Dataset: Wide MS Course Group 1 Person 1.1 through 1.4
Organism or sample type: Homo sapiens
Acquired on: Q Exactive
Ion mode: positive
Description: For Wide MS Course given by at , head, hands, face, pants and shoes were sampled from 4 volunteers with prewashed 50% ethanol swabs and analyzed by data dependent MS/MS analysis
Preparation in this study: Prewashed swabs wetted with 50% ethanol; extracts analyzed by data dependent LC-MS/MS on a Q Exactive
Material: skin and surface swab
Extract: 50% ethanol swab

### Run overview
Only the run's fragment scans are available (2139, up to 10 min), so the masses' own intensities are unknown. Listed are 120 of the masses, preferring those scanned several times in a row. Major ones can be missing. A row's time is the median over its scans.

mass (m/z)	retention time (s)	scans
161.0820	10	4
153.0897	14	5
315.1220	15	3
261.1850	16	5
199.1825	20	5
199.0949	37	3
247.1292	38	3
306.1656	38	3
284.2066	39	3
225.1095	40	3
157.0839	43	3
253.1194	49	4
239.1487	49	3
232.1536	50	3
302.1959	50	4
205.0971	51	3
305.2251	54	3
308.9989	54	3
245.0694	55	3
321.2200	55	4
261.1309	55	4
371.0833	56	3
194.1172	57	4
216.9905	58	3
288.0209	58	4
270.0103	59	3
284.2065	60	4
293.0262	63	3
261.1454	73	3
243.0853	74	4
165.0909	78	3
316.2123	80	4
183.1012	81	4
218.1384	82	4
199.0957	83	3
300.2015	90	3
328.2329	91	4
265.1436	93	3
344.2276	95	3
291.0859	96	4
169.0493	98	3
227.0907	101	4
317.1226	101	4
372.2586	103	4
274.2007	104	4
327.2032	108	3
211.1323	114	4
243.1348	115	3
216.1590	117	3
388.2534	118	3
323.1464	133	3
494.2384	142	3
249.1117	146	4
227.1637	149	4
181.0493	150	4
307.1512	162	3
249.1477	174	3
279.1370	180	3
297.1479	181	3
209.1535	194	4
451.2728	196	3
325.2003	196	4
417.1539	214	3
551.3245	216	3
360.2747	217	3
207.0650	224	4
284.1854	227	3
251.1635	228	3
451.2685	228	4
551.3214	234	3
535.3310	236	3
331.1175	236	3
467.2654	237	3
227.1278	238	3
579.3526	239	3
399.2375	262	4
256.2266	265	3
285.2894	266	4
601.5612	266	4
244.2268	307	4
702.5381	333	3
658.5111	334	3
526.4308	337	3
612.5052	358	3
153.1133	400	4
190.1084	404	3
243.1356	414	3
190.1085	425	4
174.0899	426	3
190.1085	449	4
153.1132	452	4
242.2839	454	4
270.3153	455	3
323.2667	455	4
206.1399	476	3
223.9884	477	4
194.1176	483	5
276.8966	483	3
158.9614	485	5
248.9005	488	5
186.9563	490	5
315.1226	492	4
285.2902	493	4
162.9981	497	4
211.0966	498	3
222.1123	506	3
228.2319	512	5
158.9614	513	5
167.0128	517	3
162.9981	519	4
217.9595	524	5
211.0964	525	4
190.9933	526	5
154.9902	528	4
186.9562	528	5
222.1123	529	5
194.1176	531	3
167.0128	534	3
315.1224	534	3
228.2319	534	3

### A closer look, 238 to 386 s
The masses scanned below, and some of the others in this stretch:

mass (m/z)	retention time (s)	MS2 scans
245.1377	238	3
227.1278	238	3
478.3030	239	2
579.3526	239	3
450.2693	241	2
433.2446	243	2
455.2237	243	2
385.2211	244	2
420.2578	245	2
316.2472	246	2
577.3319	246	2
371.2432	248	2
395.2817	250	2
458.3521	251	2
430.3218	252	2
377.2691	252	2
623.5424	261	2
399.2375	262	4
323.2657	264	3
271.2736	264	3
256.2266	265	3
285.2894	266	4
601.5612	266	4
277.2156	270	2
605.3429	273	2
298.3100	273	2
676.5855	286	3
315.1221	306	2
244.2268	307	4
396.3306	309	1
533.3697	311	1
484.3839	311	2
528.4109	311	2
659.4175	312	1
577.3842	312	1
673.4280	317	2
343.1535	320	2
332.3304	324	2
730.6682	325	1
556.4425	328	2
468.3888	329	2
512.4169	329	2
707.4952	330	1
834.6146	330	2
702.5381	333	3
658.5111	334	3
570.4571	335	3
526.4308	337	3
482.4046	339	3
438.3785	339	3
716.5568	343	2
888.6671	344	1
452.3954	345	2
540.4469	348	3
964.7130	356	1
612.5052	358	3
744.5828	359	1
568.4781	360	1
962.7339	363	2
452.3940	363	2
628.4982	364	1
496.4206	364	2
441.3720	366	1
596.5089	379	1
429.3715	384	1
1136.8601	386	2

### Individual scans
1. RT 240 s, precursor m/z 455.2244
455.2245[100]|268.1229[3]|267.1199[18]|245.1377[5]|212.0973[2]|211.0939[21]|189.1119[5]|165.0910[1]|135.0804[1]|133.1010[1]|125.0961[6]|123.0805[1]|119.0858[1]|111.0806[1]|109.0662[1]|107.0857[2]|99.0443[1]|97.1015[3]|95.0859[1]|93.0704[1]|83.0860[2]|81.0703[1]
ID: Ion formula probably C21H36NaO9+.
Assigned peaks: m/z 455.2245 precursor; m/z 267.1199 C12H20NaO5+; m/z 245.1377 C12H21O5+; m/z 211.0939 C9H16NaO4+; m/z 189.1119 C9H17O4+; m/z 165.0910 C10H13O2+; m/z 135.0804 C9H11O+; m/z 133.1010 C10H13+; m/z 119.0858 C9H11+; m/z 111.0806 C7H11O+; m/z 107.0857 C8H11+; m/z 99.0443 C5H7O2+; m/z 97.1015 C7H13+; m/z 95.0859 C7H11+; m/z 93.0704 C7H9+; m/z 83.0860 C6H11+; m/z 81.0703 C6H9+

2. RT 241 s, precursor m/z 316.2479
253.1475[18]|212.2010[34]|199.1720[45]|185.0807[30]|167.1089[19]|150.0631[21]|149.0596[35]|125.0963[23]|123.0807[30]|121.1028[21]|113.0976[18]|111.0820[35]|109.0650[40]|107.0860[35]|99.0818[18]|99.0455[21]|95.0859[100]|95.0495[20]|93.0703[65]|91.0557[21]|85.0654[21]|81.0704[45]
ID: Ion formula probably C17H34NO4+.

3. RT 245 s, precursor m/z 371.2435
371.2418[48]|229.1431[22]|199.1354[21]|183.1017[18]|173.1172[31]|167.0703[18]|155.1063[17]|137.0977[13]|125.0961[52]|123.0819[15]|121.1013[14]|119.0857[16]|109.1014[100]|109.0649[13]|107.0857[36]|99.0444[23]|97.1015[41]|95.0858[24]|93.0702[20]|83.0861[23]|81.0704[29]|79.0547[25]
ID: Ion formula probably C20H35O6+. This ion alone may not settle the call.
Assigned peaks: m/z 371.2418 precursor; m/z 229.1431 C12H21O4+; m/z 183.1017 C10H15O3+; m/z 173.1172 C9H17O3+; m/z 167.0703 C9H11O3+; m/z 155.1063 C9H15O2+; m/z 121.1013 C9H13+; m/z 119.0857 C9H11+; m/z 109.1014 C8H13+; m/z 109.0649 C7H9O+; m/z 107.0857 C8H11+; m/z 99.0444 C5H7O2+; m/z 97.1015 C7H13+; m/z 95.0858 C7H11+; m/z 93.0702 C7H9+; m/z 83.0861 C6H11+; m/z 81.0704 C6H9+; m/z 79.0547 C6H7+

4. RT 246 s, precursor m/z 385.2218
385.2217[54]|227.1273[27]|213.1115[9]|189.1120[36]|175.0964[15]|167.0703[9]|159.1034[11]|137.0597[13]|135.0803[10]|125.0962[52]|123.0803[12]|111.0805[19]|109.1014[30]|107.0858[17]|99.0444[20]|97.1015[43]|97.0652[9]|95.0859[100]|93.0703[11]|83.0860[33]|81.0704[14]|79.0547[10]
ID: Ion formula probably C20H33O7+. This ion alone may not settle the call.
Assigned peaks: m/z 385.2217 precursor; m/z 227.1273 C12H19O4+; m/z 213.1115 C11H17O4+; m/z 189.1120 C9H17O4+; m/z 175.0964 C8H15O4+; m/z 167.0703 C9H11O3+; m/z 137.0597 C8H9O2+; m/z 135.0803 C9H11O+; m/z 111.0805 C7H11O+; m/z 109.1014 C8H13+; m/z 107.0858 C8H11+; m/z 99.0444 C5H7O2+; m/z 97.1015 C7H13+; m/z 97.0652 C6H9O+; m/z 95.0859 C7H11+; m/z 93.0703 C7H9+; m/z 83.0860 C6H11+; m/z 81.0704 C6H9+; m/z 79.0547 C6H7+

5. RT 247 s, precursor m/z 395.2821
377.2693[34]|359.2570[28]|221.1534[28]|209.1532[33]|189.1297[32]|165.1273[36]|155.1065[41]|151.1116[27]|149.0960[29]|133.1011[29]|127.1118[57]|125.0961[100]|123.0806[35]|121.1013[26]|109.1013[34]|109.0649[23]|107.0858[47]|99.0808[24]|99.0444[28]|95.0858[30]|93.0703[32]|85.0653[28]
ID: By mass alone: 165.1273 C11H17O+, 155.1065 C9H15O2+, 151.1116 C10H15O+, 149.0960 C10H13O+, 133.1011 C10H13+, 127.1118 C8H15O+, 121.1013 C9H13+, 109.1013 C8H13+, 109.0649 C7H9O+, 107.0858 C8H11+, 99.0808 C6H11O+, 99.0444 C5H7O2+, 95.0858 C7H11+, 93.0703 C7H9+, 85.0653 C5H9O+. Candidate ion formulas, none certain: C20H43O5S+ 0.16; C22H40N2O2P+ 0.10.

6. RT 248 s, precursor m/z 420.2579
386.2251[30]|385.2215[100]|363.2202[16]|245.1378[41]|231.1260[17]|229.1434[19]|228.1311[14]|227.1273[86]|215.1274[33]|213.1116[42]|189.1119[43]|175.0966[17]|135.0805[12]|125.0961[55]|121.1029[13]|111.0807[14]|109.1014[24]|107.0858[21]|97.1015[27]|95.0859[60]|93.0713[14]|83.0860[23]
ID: Ion formula probably C20H38NO8+.
Assigned peaks: m/z 385.2215 C20H33O7+ (loss of H2O + NH3); m/z 245.1378 C12H21O5+; m/z 231.1260 C14H17NO2+•; m/z 229.1434 C12H21O4+; m/z 227.1273 C12H19O4+; m/z 215.1274 C11H19O4+; m/z 213.1116 C11H17O4+; m/z 189.1119 C9H17O4+; m/z 175.0966 C8H15O4+; m/z 135.0805 C9H11O+; m/z 111.0807 C7H11O+; m/z 109.1014 C8H13+; m/z 107.0858 C8H11+; m/z 97.1015 C7H13+; m/z 95.0859 C7H11+; m/z 83.0860 C6H11+

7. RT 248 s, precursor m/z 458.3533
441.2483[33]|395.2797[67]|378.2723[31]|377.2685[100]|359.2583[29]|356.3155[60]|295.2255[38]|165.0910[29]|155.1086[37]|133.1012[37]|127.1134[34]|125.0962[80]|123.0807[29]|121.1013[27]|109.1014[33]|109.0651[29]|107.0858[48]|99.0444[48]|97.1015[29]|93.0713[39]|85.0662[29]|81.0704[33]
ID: By mass alone: 133.1012 C10H13+, 121.1013 C9H13+, 109.1014 C8H13+, 109.0651 C7H9O+, 107.0858 C8H11+, 99.0444 C5H7O2+, 97.1015 C7H13+, 81.0704 C6H9+.

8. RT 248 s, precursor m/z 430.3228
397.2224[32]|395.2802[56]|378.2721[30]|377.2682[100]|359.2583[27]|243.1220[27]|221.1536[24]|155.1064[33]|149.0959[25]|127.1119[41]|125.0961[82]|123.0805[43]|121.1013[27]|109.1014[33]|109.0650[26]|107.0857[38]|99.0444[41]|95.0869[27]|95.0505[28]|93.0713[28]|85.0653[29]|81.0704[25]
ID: By mass alone: 149.0959 C10H13O+, 127.1119 C8H15O+, 121.1013 C9H13+, 109.1014 C8H13+, 109.0650 C7H9O+, 107.0857 C8H11+, 99.0444 C5H7O2+, 85.0653 C5H9O+, 81.0704 C6H9+.

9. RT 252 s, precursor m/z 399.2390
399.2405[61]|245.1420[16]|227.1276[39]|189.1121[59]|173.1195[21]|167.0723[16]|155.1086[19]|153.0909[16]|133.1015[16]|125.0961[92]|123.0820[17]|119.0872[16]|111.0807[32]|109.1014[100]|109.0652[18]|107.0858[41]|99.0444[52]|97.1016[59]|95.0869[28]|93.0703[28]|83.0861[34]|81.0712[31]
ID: By mass alone: 133.1015 C10H13+, 111.0807 C7H11O+, 109.1014 C8H13+, 109.0652 C7H9O+, 107.0858 C8H11+, 99.0444 C5H7O2+, 97.1016 C7H13+, 93.0703 C7H9+, 83.0861 C6H11+. Candidate ion formulas, none certain: C21H35O7+ 0.11.

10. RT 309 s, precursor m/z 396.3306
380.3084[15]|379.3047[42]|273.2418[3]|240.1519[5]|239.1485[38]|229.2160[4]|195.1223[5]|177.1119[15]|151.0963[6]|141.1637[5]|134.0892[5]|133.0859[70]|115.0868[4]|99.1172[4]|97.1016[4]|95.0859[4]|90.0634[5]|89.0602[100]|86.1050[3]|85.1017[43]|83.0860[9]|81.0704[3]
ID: Tentatively 2-[2-[2-[2-(2-decoxyethoxy)ethoxy]ethoxy]ethoxy]ethanol, CCCCCCCCCCOCCOCCOCCOCCOCCO or a related isomer (C20H42O6, [M+NH4]+). Likely class: Organooxygen compounds.
Assigned peaks: m/z 379.3047 C20H43O6+ (loss of NH3); m/z 239.1485 C10H23O6+; m/z 195.1223 C8H19O5+; m/z 177.1119 C8H17O4+; m/z 151.0963 C6H15O4+; m/z 141.1637 C10H21+; m/z 133.0859 C6H13O3+; m/z 99.1172 C7H15+; m/z 89.0602 C4H9O2+; m/z 85.1017 C6H13+; m/z 83.0860 C6H11+

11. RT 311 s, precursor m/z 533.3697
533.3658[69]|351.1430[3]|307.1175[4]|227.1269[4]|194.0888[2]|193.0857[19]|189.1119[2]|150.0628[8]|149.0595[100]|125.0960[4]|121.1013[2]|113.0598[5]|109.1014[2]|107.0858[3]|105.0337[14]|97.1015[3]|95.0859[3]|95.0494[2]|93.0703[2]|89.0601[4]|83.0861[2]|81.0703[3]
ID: Candidate ion formulas, none certain: C29H49N4O5+ 0.10.

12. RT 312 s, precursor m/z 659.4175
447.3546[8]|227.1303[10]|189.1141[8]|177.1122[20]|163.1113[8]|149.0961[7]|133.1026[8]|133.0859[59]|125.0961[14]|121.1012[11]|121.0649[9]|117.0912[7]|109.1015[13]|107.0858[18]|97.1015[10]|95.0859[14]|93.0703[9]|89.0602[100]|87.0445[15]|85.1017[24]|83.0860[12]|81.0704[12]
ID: By mass alone: 149.0961 C10H13O+, 133.0859 C6H13O3+, 121.1012 C9H13+, 121.0649 C8H9O+, 117.0912 C6H13O2+, 109.1015 C8H13+, 107.0858 C8H11+, 97.1015 C7H13+, 95.0859 C7H11+, 93.0703 C7H9+, 89.0602 C4H9O2+, 87.0445 C4H7O2+, 85.1017 C6H13+, 83.0860 C6H11+, 81.0704 C6H9+. Often a marker: 133.0859 (polyethylene glycol unit), 89.0602 (polyethylene glycol unit); isomers are possible.

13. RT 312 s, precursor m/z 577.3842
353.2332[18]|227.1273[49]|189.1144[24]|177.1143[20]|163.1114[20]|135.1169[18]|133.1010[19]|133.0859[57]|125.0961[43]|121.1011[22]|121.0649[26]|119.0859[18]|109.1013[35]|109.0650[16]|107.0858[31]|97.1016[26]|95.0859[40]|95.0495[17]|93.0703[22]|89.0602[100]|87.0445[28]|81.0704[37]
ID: Candidate ion formulas, none certain: C32H53N2O7+ 0.54. Assuming C32H53N2O7+: assigned ions: 353.2332 C20H33O5+, 227.1273 C12H19O4+, 163.1114 C11H15O+, 135.1169 C10H15+, 133.1010 C10H13+, 121.1011 C9H13+, 121.0649 C8H9O+, 119.0859 C9H11+, 109.1013 C8H13+, 109.0650 C7H9O+, 107.0858 C8H11+, 97.1016 C7H13+, 95.0859 C7H11+, 95.0495 C6H7O+, 93.0703 C7H9+, 87.0445 C4H7O2+, 81.0704 C6H9+.

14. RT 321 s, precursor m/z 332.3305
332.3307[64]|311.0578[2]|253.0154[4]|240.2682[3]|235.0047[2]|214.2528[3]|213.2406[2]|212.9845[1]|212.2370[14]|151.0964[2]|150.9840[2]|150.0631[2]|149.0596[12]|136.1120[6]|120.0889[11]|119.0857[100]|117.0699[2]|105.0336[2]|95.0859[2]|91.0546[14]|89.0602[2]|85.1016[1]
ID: Likely dodecyl-[(4-ethylphenyl)methyl]-dimethylazanium, CCCCCCCCCCCC[N+](C)(C)Cc1ccc(CC)cc1 or a close isomer (C23H42N, [M]+). Likely class: Benzene and substituted derivatives.
Assigned peaks: m/z 332.3307 precursor; m/z 212.2370 C14H30N+; m/z 136.1120 C9H14N+; m/z 119.0857 C9H11+; m/z 91.0546 C7H7+

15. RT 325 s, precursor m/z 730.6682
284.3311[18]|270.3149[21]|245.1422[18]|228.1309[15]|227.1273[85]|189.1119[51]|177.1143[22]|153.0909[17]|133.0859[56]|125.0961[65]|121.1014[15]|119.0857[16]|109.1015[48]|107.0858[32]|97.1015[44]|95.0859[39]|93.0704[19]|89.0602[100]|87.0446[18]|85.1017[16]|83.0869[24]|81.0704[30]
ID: By mass alone: 133.0859 C6H13O3+, 121.1014 C9H13+, 119.0857 C9H11+, 109.1015 C8H13+, 107.0858 C8H11+, 97.1015 C7H13+, 95.0859 C7H11+, 93.0704 C7H9+, 89.0602 C4H9O2+, 87.0446 C4H7O2+, 85.1017 C6H13+, 81.0704 C6H9+. Often a marker: 133.0859 (polyethylene glycol unit), 89.0602 (polyethylene glycol unit); isomers are possible.

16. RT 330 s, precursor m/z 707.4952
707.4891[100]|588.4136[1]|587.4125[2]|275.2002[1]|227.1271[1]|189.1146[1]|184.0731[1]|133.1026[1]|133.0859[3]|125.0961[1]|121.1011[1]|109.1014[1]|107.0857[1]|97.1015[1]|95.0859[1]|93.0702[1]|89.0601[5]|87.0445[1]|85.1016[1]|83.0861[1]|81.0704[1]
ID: By mass alone: 133.0859 C6H13O3+, 121.1011 C9H13+, 109.1014 C8H13+, 107.0857 C8H11+, 97.1015 C7H13+, 95.0859 C7H11+, 93.0702 C7H9+, 89.0601 C4H9O2+, 87.0445 C4H7O2+, 85.1016 C6H13+, 83.0861 C6H11+, 81.0704 C6H9+. Often a marker: 133.0859 (polyethylene glycol unit), 89.0601 (polyethylene glycol unit); isomers are possible. Candidate ion formulas, none certain: C36H72N2O9P+ 0.20; C38H67N4O8+ 0.09.

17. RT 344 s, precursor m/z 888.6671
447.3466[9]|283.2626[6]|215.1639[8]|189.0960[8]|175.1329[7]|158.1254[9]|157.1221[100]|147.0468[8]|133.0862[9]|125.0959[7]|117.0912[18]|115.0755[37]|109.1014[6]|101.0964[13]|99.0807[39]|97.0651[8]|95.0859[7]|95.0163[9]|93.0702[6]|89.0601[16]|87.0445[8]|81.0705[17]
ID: By mass alone: 157.1221 C9H17O2+, 133.0862 C6H13O3+, 117.0912 C6H13O2+, 115.0755 C6H11O2+, 109.1014 C8H13+, 101.0964 C6H13O+, 99.0807 C6H11O+, 97.0651 C6H9O+, 95.0859 C7H11+, 93.0702 C7H9+, 89.0601 C4H9O2+, 87.0445 C4H7O2+, 81.0705 C6H9+. Often a marker: 89.0601 (polyethylene glycol unit); isomers are possible.

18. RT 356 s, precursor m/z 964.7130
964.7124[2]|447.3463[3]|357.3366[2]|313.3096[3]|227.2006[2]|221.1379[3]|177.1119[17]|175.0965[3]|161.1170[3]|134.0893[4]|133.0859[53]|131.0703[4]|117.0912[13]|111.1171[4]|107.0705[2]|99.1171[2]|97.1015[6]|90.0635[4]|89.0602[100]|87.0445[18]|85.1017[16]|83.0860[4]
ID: C48H102NO17+; most likely C48H98O17 as [M+NH4]+. No structure assigned.
Assigned peaks: m/z 964.7124 precursor; m/z 177.1119 C8H17O4+; m/z 133.0859 C6H13O3+; m/z 131.0703 C6H11O3+; m/z 117.0912 C6H13O2+; m/z 97.1015 C7H13+; m/z 89.0602 C4H9O2+; m/z 87.0445 C4H7O2+; m/z 85.1017 C6H13+; m/z 83.0860 C6H11+

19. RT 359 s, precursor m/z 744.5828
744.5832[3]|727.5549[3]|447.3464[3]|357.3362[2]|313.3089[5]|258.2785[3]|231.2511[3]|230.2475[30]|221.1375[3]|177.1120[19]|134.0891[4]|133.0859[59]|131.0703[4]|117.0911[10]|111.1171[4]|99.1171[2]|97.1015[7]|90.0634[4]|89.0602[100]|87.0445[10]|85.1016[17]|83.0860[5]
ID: The ion is C38H82NO12+. Likely class: Organooxygen compounds.
Assigned peaks: m/z 744.5832 precursor; m/z 313.3089 C20H41O2+; m/z 230.2475 C14H32NO+; m/z 177.1120 C8H17O4+; m/z 133.0859 C6H13O3+; m/z 117.0911 C6H13O2+; m/z 97.1015 C7H13+; m/z 89.0602 C4H9O2+; m/z 87.0445 C4H7O2+; m/z 85.1016 C6H13+; m/z 83.0860 C6H11+

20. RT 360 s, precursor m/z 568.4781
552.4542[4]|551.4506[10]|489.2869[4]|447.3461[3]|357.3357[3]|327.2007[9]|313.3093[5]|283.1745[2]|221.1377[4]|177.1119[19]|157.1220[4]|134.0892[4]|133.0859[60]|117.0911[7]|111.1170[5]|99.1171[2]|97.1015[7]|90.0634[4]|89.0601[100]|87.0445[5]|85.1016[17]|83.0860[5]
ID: Level 3: related to the [M+NH4]+ ion of Polidocanol, CCCCCCCCCCCCOCCOCCOCCOCCOCCOCCOCCOCCOCCO, with -O2 (-31.9898 Da). Ion C30H66NO8+, neutral C30H62O8. The scaffold is a hypothesis.
Assigned peaks: m/z 551.4506 C30H63O8+ (loss of NH3); m/z 327.2007 C14H31O8+; m/z 283.1745 C12H27O7+; m/z 117.0911 C6H13O2+; m/z 111.1170 C8H15+; m/z 99.1171 C7H15+; m/z 97.1015 C7H13+; m/z 87.0445 C4H7O2+; m/z 85.1016 C6H13+; m/z 83.0860 C6H11+

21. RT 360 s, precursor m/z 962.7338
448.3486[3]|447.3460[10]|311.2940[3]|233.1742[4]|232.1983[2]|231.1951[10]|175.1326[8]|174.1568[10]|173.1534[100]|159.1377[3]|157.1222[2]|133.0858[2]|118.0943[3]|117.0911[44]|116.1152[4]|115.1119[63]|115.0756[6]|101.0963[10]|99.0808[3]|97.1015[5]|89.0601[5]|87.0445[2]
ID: Ion formula probably C49H104NO16+.
Possible structures for C49H100O16 [M+NH4]+ (probability): CCCCOCC(C)OCC(C)OCC(C)OCC(C)OCC(C)OCC(C)OCC(C)OCC(C)OCC(C)OCC(C)OCC(C)OCC(C)OCC(C)OCC(C)OCC(C)O (in silico), p=13%; something else, p=87%
Assigned peaks: m/z 447.3460 C28H47O4+; m/z 231.1951 C13H27O3+; m/z 175.1326 C9H19O3+; m/z 173.1534 C10H21O2+; m/z 117.0911 C6H13O2+; m/z 115.1119 C7H15O+; m/z 115.0756 C6H11O2+; m/z 101.0963 C6H13O+; m/z 97.1015 C7H13+; m/z 89.0601 C4H9O2+

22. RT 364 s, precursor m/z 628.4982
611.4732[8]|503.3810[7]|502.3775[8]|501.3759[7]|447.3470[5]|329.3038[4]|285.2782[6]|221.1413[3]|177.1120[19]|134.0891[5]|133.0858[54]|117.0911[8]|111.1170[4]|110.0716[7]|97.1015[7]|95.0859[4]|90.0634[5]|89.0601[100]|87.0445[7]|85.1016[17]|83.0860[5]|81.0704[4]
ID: The ion is C32H70NO10+. Likely class: Organooxygen compounds.
Assigned peaks: m/z 611.4732 C32H67O10+ (loss of NH3); m/z 285.2782 C18H37O2+; m/z 177.1120 C8H17O4+; m/z 133.0858 C6H13O3+; m/z 117.0911 C6H13O2+; m/z 97.1015 C7H13+; m/z 89.0601 C4H9O2+; m/z 87.0445 C4H7O2+; m/z 85.1016 C6H13+; m/z 83.0860 C6H11+

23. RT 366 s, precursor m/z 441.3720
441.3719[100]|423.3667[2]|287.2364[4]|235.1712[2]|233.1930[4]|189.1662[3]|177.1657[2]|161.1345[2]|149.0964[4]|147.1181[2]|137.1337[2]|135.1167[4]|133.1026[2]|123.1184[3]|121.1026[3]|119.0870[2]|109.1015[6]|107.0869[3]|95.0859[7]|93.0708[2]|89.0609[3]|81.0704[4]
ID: The ion is C30H49O2+. A better scan would help confirm this.

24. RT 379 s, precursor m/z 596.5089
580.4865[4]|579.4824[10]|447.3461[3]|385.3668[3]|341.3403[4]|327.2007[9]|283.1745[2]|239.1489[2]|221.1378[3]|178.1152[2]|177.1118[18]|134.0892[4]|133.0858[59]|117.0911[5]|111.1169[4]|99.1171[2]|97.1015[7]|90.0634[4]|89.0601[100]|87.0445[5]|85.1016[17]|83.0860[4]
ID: C32H70NO8+; most likely C32H66O8 as [M+NH4]+. No structure assigned. Likely class: Organooxygen compounds.
Possible structures for C32H66O8 [M+NH4]+ (probability): CCCCCCCCCCCCCCCCCCOCCOCCOCCOCCOCCOCCOCCO, p=51%; something else, p=49%
Assigned peaks: m/z 579.4824 C32H67O8+ (loss of NH3); m/z 327.2007 C14H31O8+; m/z 117.0911 C6H13O2+; m/z 111.1169 C8H15+; m/z 97.1015 C7H13+; m/z 87.0445 C4H7O2+; m/z 85.1016 C6H13+; m/z 83.0860 C6H11+

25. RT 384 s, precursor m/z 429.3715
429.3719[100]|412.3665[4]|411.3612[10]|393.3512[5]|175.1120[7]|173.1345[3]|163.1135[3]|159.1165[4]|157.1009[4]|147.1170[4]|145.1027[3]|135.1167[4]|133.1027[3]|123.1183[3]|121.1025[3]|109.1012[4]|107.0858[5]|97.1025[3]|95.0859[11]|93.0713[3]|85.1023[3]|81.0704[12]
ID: C29H49O2+; most likely C29H48O2 as [M+H]+. No structure assigned. Likely class: Steroids and steroid derivatives.
Possible structures for C29H48O2 [M+H]+ (probability): CCC(CCC(C)C1CCC2C3C(=O)C=C4CC(O)CCC4(C)C3CCC12C)C(C)C, p=46%; Stigmastane-3,6-dione, CCC(CCC(C)C1CCC2C3CC(=O)C4CC(=O)CCC4(C)C3CCC12C)C(C)C, p=8%; CCC(CCC(C)C1CCC2C3C(C=O)=C4CC(O)CCC4(C)C3CCC12C)C(C)C, p=4%; CCC(CCC(C)C1CCC2C3C(=O)C(=O)C4CCCCC4(C)C3CCC12C)C(C)C, p=3%; something else, p=39%
Assigned peaks: m/z 429.3719 precursor; m/z 411.3612 C29H47O+ (loss of H2O); m/z 393.3512 C29H45+ (loss of 2 H2O); m/z 175.1120 C12H15O+; m/z 159.1165 C12H15+; m/z 157.1009 C12H13+; m/z 147.1170 C11H15+; m/z 135.1167 C10H15+; m/z 109.1012 C8H13+; m/z 107.0858 C8H11+; m/z 95.0859 C7H11+; m/z 81.0704 C6H9+

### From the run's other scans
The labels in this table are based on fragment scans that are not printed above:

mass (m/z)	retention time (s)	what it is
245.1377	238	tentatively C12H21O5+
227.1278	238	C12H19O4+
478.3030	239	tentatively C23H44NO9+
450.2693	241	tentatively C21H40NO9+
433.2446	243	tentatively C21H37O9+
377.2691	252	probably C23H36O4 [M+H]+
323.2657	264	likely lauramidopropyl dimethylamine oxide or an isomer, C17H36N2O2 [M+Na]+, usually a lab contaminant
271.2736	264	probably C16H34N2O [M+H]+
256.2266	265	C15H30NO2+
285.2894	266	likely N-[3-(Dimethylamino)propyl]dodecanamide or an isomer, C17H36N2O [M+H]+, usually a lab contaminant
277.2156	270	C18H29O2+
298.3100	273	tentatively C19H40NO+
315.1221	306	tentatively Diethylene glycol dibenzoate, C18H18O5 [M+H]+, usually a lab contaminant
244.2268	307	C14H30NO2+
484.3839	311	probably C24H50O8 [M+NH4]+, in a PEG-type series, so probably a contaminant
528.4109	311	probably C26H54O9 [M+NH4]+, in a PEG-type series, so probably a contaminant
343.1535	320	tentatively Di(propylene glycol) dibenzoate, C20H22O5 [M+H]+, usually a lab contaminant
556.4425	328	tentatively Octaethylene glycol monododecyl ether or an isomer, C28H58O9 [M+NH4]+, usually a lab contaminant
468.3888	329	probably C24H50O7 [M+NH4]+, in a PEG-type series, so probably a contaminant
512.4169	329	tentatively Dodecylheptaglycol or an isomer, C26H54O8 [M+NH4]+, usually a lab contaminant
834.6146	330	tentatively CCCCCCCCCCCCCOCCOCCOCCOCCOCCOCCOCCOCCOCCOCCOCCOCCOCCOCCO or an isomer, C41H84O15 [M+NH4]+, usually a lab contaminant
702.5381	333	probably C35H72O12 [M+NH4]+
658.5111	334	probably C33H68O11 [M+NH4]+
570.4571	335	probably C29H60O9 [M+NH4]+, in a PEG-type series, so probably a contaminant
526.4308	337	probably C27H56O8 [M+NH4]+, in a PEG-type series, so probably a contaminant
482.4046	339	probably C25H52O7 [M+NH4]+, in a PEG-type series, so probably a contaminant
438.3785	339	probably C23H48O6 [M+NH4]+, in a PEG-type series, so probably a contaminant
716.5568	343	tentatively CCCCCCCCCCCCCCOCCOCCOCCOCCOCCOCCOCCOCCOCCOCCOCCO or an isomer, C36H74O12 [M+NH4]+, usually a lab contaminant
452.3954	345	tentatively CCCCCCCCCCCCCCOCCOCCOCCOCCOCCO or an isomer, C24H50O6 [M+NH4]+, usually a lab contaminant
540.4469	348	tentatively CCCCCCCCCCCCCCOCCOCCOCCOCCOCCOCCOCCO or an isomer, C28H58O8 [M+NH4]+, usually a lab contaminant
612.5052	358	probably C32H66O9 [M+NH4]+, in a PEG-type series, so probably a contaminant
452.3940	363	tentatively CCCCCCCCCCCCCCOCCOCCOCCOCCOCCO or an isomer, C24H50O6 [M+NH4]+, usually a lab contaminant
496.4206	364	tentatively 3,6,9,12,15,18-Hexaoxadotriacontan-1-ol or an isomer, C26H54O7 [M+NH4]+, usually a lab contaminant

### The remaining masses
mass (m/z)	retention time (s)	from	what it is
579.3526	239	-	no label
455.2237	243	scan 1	tentatively C21H36NaO9+
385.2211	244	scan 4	tentatively C20H33O7+
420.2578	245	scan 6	tentatively C20H38NO8+
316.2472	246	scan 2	tentatively C17H34NO4+
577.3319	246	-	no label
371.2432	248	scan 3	tentatively C20H35O6+
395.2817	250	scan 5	no label
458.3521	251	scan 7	no label
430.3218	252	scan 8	no label
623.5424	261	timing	probably [2M+Na]+ of the molecule that gives 323.2657 (likely lauramidopropyl dimethylamine oxide or an isomer), usually a lab contaminant
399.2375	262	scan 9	no label
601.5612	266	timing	probably [2M+H]+ of the molecule that gives 323.2657 (likely lauramidopropyl dimethylamine oxide or an isomer), usually a lab contaminant
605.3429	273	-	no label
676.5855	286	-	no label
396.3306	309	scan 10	tentatively 2-[2-[2-[2-(2-decoxyethoxy)ethoxy]ethoxy]ethoxy]ethanol or an isomer, C20H42O6 [M+NH4]+, usually a lab contaminant
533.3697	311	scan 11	no label
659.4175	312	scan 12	no label
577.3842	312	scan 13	no label
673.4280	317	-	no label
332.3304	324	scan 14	likely dodecyl-[(4-ethylphenyl)methyl]-dimethylazanium or an isomer, C23H42N [M]+, usually a lab contaminant
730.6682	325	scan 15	no label
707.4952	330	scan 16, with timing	probably [M+Na]+ of the molecule that gives 702.5381 (C35H72O12)
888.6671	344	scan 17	no label
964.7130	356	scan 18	probably C48H98O17 [M+NH4]+, in a PEG-type series, so probably a contaminant
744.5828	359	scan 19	C38H82NO12+, in a PEG-type series, so probably a contaminant
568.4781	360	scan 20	probably C30H62O8 [M+NH4]+, in a PEG-type series, so probably a contaminant
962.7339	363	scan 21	tentatively C49H104NO16+
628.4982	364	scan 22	C32H70NO10+, in a PEG-type series, so probably a contaminant
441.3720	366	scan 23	probably C30H49O2+
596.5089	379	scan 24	probably C32H66O8 [M+NH4]+, in a PEG-type series, so probably a contaminant
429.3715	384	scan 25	probably C29H48O2 [M+H]+
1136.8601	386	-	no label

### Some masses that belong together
- At 264 s, 3 masses probably come from one molecule, likely lauramidopropyl dimethylamine oxide or an isomer (C17H36N2O2), usually a lab contaminant: 323.2657 [M+Na]+, 601.5612 [2M+H]+ and 623.5424 [2M+Na]+.
- At 333 s, 2 masses probably come from one molecule, C35H72O12: 702.5381 [M+NH4]+ and 707.4952 [M+Na]+.